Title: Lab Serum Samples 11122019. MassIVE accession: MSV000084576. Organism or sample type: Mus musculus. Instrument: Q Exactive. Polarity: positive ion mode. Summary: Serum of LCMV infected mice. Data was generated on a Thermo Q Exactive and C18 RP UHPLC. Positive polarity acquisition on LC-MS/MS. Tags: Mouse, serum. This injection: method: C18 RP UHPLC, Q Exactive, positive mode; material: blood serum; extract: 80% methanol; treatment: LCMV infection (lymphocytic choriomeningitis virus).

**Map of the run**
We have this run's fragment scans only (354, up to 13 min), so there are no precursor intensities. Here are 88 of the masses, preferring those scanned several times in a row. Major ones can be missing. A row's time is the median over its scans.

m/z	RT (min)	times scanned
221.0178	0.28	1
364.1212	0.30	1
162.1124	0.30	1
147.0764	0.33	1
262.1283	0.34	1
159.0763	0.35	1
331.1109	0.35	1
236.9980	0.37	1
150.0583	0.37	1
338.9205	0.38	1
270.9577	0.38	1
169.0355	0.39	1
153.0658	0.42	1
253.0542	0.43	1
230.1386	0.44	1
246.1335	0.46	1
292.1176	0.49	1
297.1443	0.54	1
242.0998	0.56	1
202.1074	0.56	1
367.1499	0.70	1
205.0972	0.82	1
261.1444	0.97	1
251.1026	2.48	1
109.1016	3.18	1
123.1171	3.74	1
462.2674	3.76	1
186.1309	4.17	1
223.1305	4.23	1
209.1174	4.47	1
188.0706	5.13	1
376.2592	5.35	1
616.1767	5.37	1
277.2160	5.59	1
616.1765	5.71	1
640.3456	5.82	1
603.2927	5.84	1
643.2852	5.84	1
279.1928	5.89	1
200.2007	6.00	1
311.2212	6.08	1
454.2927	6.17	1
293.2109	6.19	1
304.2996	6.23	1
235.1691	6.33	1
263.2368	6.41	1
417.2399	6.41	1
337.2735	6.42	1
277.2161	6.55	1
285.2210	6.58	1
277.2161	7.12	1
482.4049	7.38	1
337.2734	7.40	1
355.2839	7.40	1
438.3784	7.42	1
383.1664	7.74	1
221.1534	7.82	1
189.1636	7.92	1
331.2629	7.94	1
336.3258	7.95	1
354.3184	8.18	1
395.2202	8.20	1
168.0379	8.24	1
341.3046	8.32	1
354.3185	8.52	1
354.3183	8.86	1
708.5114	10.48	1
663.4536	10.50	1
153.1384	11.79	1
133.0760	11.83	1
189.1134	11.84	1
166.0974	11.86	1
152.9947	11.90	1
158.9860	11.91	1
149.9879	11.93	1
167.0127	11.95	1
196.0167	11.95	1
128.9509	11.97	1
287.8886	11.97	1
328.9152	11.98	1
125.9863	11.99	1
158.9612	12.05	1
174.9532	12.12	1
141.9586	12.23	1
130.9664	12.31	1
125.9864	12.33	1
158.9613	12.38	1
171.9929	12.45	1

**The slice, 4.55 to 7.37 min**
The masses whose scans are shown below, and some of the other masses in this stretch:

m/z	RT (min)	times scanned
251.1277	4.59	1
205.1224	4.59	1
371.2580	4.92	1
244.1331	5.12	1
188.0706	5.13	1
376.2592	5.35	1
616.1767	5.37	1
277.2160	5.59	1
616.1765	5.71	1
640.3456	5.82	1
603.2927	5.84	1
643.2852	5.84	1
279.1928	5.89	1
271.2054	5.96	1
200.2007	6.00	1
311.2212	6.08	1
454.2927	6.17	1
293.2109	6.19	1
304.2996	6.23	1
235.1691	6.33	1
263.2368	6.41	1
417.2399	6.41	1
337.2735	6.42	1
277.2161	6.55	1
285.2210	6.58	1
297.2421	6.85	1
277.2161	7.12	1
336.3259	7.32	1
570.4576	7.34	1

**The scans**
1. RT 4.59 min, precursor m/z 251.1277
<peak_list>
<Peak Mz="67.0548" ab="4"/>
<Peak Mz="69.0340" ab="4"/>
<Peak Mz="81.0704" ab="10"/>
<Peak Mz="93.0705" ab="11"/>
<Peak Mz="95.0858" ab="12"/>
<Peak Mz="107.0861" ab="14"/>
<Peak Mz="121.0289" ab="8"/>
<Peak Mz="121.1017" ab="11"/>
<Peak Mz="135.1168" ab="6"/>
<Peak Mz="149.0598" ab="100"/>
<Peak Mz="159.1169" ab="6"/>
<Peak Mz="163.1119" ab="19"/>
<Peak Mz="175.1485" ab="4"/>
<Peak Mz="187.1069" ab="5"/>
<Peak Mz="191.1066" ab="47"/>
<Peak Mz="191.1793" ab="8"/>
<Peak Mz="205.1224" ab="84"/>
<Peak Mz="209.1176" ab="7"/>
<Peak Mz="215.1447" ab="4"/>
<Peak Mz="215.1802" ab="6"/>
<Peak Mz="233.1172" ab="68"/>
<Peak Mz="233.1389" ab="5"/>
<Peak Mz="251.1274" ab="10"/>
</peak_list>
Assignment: Ion C14H19O4+, likely [M+H]+ of C14H18O4; structure open. (p = 0.94). Likely class: Organooxygen compounds.
Annotated peaks:
  67.0548 C5H7+
  69.0340 C4H5O+
  81.0704 C6H9+
  93.0705 C7H9+
  95.0858 C7H11+
  107.0861 C8H11+
  121.0289 C7H5O2+
  121.1017 C9H13+
  135.1168 C10H15+
  149.0598 C9H9O2+
  159.1169 C12H15+ loss of C2H4O4
  163.1119 C11H15O+ loss of C3H4O3
  191.1066 C12H15O2+ loss of C2H4O2
  205.1224 C13H17O2+ loss of CH2O2
  209.1176 C12H17O3+ loss of C2H2O
  233.1172 C14H17O3+ loss of H2O
  251.1274 C14H19O4+ (precursor)
Chance of each structure for C14H18O4 [M+H]+:
  22% 5-(4-ethoxyphenyl)-3-methyl-5-oxopentanoic acid, CCOc1ccc(C(=O)CC(C)CC(=O)O)cc1
  17% 6-(4-ethoxyphenyl)-6-oxohexanoic acid, CCOc1ccc(C(=O)CCCCC(=O)O)cc1
  61% none of these

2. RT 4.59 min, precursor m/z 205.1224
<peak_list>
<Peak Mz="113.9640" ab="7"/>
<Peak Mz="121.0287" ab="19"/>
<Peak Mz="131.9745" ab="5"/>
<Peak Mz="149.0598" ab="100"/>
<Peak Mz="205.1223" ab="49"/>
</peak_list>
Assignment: Ion formula C13H17O2+; adduct and structure open. (p = 0.99). Likely class: Organooxygen compounds. May be an in-source fragment.
Annotated peaks:
  121.0287 C7H5O2+ loss of C6H12
  149.0598 C9H9O2+ loss of C4H8
  205.1223 C13H17O2+ (precursor)

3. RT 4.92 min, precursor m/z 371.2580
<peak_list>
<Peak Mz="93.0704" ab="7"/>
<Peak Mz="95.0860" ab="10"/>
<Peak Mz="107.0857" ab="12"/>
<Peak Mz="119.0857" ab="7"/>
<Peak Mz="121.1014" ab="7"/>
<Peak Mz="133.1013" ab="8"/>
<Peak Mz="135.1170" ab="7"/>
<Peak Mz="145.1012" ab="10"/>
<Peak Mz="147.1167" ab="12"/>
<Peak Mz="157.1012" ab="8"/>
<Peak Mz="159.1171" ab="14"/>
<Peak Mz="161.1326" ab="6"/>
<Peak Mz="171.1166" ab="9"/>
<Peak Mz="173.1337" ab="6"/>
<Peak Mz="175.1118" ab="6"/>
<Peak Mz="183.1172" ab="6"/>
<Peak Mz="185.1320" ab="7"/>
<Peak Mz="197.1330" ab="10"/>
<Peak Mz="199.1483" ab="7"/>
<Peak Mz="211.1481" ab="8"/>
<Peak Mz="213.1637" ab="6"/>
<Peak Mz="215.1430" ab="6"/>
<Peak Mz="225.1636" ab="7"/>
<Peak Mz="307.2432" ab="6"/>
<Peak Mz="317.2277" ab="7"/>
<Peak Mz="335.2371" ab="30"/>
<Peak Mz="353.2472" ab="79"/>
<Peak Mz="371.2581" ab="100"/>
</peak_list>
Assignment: Ion formula C24H35O3+; adduct and structure open. (p = 1.00). Likely class: Steroids and steroid derivatives.
Annotated peaks:
  93.0704 C7H9+
  95.0860 C7H11+
  107.0857 C8H11+
  119.0857 C9H11+
  121.1014 C9H13+
  133.1013 C10H13+
  135.1170 C10H15+
  145.1012 C11H13+
  147.1167 C11H15+
  157.1012 C12H13+
  159.1171 C12H15+
  161.1326 C12H17+
  171.1166 C13H15+
  173.1337 C13H17+
  175.1118 C12H15O+
  183.1172 C14H15+
  185.1320 C14H17+
  197.1330 C15H17+
  199.1483 C15H19+
  211.1481 C16H19+
  213.1637 C16H21+
  215.1430 C15H19O+
  225.1636 C17H21+
  307.2432 C23H31+ loss of CH2O2 + H2O
  317.2277 C24H29+ loss of 3 H2O
  335.2371 C24H31O+ loss of 2 H2O
  353.2472 C24H33O2+ loss of H2O
  371.2581 C24H35O3+ (precursor)

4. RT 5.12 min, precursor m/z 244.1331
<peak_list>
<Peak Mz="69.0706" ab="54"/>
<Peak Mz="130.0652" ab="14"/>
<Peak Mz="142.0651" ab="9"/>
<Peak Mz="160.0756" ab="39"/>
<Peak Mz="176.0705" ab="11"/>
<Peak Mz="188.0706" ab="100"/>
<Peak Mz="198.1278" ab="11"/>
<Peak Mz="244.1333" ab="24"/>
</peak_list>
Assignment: Ion C15H18NO2+, likely [M+H]+ of C15H17NO2; structure open. (p = 0.99). Likely class: Indoles and derivatives.
Annotated peaks:
  69.0706 C5H9+
  130.0652 C9H8N+
  142.0651 C10H8N+
  160.0756 C10H10NO+ loss of C5H8O
  176.0705 C10H10NO2+ loss of C5H8
  188.0706 C11H10NO2+ loss of C4H8
  198.1278 C14H16N+ loss of CH2O2
  244.1333 C15H18NO2+ (precursor)
Chance of each structure for C15H17NO2 [M+H]+:
  10% Monaprenylindole A, CC(C)=CCc1ccc2c(CC(=O)O)c[nH]c2c1
  6% CC(C)=CCOC(=O)Cc1c[nH]c2ccccc12 (in silico)
  84% none of these

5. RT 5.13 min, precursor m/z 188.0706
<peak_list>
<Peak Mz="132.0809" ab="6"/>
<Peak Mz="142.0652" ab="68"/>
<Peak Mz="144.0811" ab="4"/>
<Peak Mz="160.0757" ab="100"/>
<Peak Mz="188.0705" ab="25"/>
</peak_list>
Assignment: Ion formula C11H10NO2+; adduct and structure open. (p = 1.00).
Annotated peaks:
  132.0809 C9H10N+ loss of C2O2
  142.0652 C10H8N+ loss of CH2O2
  144.0811 C10H10N+ loss of CO2
  160.0757 C10H10NO+ loss of CO
  188.0705 C11H10NO2+ (precursor)

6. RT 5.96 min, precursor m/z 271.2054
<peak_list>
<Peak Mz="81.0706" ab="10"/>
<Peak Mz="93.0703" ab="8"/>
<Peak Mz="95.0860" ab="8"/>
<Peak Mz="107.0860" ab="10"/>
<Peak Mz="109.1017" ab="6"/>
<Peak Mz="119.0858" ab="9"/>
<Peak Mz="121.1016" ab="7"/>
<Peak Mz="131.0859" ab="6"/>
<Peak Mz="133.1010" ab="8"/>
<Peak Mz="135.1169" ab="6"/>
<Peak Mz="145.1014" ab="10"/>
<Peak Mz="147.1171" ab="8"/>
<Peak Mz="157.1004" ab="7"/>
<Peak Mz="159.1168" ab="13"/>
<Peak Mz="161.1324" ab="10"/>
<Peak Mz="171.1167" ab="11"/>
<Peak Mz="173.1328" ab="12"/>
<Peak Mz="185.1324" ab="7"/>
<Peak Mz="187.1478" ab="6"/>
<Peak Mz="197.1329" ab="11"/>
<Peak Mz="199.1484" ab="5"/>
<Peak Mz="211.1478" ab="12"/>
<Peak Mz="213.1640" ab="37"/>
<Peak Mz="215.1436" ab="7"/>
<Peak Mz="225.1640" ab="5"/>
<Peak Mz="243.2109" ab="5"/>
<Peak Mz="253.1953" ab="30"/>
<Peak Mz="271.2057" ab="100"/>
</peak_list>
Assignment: Ion formula C19H27O+; adduct and structure open. (p = 1.00). Likely class: Steroids and steroid derivatives.
Annotated peaks:
  81.0706 C6H9+
  93.0703 C7H9+
  95.0860 C7H11+
  107.0860 C8H11+
  109.1017 C8H13+
  119.0858 C9H11+
  121.1016 C9H13+
  131.0859 C10H11+
  133.1010 C10H13+
  135.1169 C10H15+
  145.1014 C11H13+
  147.1171 C11H15+
  159.1168 C12H15+
  161.1324 C12H17+
  171.1167 C13H15+
  173.1328 C13H17+ loss of C6H10O
  185.1324 C14H17+ loss of C5H10O
  187.1478 C14H19+ loss of C5H8O
  197.1329 C15H17+ loss of C4H10O
  199.1484 C15H19+ loss of C4H8O
  211.1478 C16H19+ loss of C3H8O
  213.1640 C16H21+ loss of C3H6O
  215.1436 C15H19O+ loss of C4H8
  225.1640 C17H21+ loss of C2H6O
  243.2109 C18H27+ loss of CO
  253.1953 C19H25+ loss of H2O
  271.2057 C19H27O+ (precursor)

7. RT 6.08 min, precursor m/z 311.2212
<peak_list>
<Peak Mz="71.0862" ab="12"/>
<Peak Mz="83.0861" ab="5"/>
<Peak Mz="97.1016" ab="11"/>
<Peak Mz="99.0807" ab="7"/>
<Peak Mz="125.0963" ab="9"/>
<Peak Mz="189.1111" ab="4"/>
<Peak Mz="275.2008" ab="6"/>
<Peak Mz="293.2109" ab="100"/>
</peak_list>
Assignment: Ion C18H31O4+, likely [M+H]+ of C18H30O4; structure open. (p = 0.72). Likely class: Fatty Acyls.
Annotated peaks:
  71.0862 C5H11+
  83.0861 C6H11+
  97.1016 C7H13+
  99.0807 C6H11O+
  125.0963 C8H13O+
  275.2008 C18H27O2+ loss of 2 H2O
  293.2109 C18H29O3+ loss of H2O

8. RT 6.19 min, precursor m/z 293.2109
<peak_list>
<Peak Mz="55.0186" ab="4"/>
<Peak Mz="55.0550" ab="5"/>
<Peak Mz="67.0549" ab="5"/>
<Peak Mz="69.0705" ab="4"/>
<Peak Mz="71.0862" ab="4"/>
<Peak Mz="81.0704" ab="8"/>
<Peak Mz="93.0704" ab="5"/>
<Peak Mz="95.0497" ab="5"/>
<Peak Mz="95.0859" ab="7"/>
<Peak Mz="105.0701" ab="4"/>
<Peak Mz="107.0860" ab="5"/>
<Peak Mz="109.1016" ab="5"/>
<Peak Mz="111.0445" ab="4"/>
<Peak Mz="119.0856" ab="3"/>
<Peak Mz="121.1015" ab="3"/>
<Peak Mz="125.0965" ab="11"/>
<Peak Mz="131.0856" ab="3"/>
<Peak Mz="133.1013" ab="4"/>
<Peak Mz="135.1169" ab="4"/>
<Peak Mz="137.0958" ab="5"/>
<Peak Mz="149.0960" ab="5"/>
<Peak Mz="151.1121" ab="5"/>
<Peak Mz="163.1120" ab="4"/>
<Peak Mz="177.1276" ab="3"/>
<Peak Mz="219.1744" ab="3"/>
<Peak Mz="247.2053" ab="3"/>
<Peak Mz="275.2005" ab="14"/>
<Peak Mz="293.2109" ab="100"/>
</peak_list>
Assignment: Ion formula C18H29O3+; adduct and structure open. (p = 1.00). Likely class: Fatty Acyls.
Annotated peaks:
  55.0186 C3H3O+
  55.0550 C4H7+
  67.0549 C5H7+
  69.0705 C5H9+
  71.0862 C5H11+
  81.0704 C6H9+
  93.0704 C7H9+
  95.0497 C6H7O+
  95.0859 C7H11+
  105.0701 C8H9+
  107.0860 C8H11+
  109.1016 C8H13+
  111.0445 C6H7O2+
  119.0856 C9H11+
  121.1015 C9H13+
  125.0965 C8H13O+
  131.0856 C10H11+
  133.1013 C10H13+
  135.1169 C10H15+
  137.0958 C9H13O+
  149.0960 C10H13O+
  151.1121 C10H15O+
  163.1120 C11H15O+
  177.1276 C12H17O+
  219.1744 C15H23O+ loss of C3H6O2
  247.2053 C17H27O+ loss of CH2O2
  275.2005 C18H27O2+ loss of H2O
  293.2109 C18H29O3+ (precursor)

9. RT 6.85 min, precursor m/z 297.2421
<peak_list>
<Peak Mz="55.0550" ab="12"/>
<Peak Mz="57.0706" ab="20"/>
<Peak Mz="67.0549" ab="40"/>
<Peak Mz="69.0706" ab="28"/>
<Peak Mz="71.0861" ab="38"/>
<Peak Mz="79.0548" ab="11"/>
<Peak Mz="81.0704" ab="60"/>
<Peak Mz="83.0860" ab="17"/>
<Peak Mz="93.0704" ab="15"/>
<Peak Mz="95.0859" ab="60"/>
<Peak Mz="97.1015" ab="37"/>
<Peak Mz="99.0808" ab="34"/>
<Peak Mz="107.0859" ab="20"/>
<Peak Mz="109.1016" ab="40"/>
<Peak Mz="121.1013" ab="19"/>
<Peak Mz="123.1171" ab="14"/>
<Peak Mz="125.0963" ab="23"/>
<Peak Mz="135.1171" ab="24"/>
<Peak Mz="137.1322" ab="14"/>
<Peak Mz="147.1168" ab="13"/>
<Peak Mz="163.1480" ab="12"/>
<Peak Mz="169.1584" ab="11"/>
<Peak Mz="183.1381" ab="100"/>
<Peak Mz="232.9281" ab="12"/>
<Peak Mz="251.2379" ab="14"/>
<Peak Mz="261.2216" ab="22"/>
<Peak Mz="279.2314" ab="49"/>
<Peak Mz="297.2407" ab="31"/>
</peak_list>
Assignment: Ion formula C18H33O3+; adduct and structure open. (p = 1.00).
Annotated peaks:
  55.0550 C4H7+
  57.0706 C4H9+
  67.0549 C5H7+
  69.0706 C5H9+
  71.0861 C5H11+
  79.0548 C6H7+
  81.0704 C6H9+
  83.0860 C6H11+
  93.0704 C7H9+
  95.0859 C7H11+
  97.1015 C7H13+
  99.0808 C6H11O+
  107.0859 C8H11+
  109.1016 C8H13+
  121.1013 C9H13+
  123.1171 C9H15+
  125.0963 C8H13O+
  135.1171 C10H15+
  137.1322 C10H17+
  147.1168 C11H15+
  163.1480 C12H19+
  169.1584 C11H21O+
  183.1381 C11H19O2+
  251.2379 C17H31O+ loss of CH2O2
  261.2216 C18H29O+ loss of 2 H2O
  279.2314 C18H31O2+ loss of H2O
  297.2407 C18H33O3+ (precursor)

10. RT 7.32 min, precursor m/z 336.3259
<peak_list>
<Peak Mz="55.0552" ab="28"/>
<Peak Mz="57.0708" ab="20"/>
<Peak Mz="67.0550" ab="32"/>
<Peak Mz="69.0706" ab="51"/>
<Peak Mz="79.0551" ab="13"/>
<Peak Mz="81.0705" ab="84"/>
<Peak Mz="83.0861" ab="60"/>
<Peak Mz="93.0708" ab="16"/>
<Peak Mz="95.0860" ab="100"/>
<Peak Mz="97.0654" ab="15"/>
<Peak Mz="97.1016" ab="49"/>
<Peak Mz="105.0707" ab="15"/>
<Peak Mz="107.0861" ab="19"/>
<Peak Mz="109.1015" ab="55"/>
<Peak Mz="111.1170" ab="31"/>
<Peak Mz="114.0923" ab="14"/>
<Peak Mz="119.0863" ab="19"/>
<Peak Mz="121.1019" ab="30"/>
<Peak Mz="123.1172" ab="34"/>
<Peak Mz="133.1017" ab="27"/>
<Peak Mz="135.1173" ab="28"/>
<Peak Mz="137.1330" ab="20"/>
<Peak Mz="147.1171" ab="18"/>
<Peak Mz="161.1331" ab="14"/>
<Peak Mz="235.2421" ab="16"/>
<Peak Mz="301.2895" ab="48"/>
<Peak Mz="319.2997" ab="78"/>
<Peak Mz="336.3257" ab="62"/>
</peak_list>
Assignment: Ion C22H42NO+, likely [M+H]+ of C22H41NO; structure open. (p = 0.93).
Annotated peaks:
  55.0552 C4H7+
  57.0708 C4H9+
  67.0550 C5H7+
  69.0706 C5H9+
  79.0551 C6H7+
  81.0705 C6H9+
  83.0861 C6H11+
  93.0708 C7H9+
  95.0860 C7H11+
  97.0654 C6H9O+
  97.1016 C7H13+
  105.0707 C8H9+
  107.0861 C8H11+
  109.1015 C8H13+
  111.1170 C8H15+
  114.0923 C6H12NO+
  119.0863 C9H11+
  121.1019 C9H13+
  123.1172 C9H15+
  133.1017 C10H13+
  135.1173 C10H15+
  137.1330 C10H17+
  147.1171 C11H15+
  161.1331 C12H17+
  235.2421 C17H31+
  301.2895 C22H37+ loss of H2O + NH3
  319.2997 C22H39O+ loss of NH3
  336.3257 C22H42NO+ (precursor)

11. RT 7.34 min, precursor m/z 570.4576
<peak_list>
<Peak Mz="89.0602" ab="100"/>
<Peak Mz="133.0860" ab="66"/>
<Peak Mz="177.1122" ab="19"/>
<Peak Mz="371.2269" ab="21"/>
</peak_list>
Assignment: Ion C29H64NO9+, likely [M+NH4]+ of C29H60O9; structure open. (p = 0.96). Likely class: Organooxygen compounds.
Annotated peaks:
  89.0602 C4H9O2+
  133.0860 C6H13O3+
  177.1122 C8H17O4+
Chance of each structure for C29H60O9 [M+NH4]+:
  26% CCCCCCCCCCCC(C)OCCOCCOCCOCCOCCOCCOCCOCCO
  14% CCCCCCCCCCCCCOCCOCCOCCOCCOCCOCCOCCOCCO
  4% CCCCCCCCCCC(CC)OCCOCCOCCOCCOCCOCCOCCOCCO (in silico)
  3% CCCCCCC(CCCCCC)OCCOCCOCCOCCOCCOCCOCCOCCO (in silico)
  53% none of these

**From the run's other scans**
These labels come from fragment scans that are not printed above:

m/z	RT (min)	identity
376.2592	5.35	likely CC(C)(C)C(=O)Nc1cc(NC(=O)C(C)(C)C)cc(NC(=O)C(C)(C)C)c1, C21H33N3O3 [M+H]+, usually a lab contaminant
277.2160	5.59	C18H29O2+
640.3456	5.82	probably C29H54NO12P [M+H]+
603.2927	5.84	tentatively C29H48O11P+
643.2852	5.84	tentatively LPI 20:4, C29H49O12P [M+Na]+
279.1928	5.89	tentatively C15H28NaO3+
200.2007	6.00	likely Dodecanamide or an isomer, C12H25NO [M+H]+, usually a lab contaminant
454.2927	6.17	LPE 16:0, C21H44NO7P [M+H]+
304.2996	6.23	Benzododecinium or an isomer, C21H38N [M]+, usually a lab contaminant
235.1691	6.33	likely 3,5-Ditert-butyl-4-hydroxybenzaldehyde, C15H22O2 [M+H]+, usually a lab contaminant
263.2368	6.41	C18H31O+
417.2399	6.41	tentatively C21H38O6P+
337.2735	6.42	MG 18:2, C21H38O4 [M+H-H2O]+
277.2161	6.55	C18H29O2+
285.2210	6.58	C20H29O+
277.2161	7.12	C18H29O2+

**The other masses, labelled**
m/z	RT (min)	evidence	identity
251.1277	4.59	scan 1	probably C14H18O4 [M+H]+
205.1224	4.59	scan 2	C13H17O2+
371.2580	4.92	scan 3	C24H35O3+
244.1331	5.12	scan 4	probably C15H17NO2 [M+H]+
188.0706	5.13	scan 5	C11H10NO2+
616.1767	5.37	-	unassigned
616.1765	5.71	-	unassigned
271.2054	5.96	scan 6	C19H27O+
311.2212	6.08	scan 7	probably C18H30O4 [M+H]+
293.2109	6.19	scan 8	C18H29O3+
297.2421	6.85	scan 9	C18H33O3+
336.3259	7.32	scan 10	probably C22H41NO [M+H]+
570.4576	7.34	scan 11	probably C29H60O9 [M+NH4]+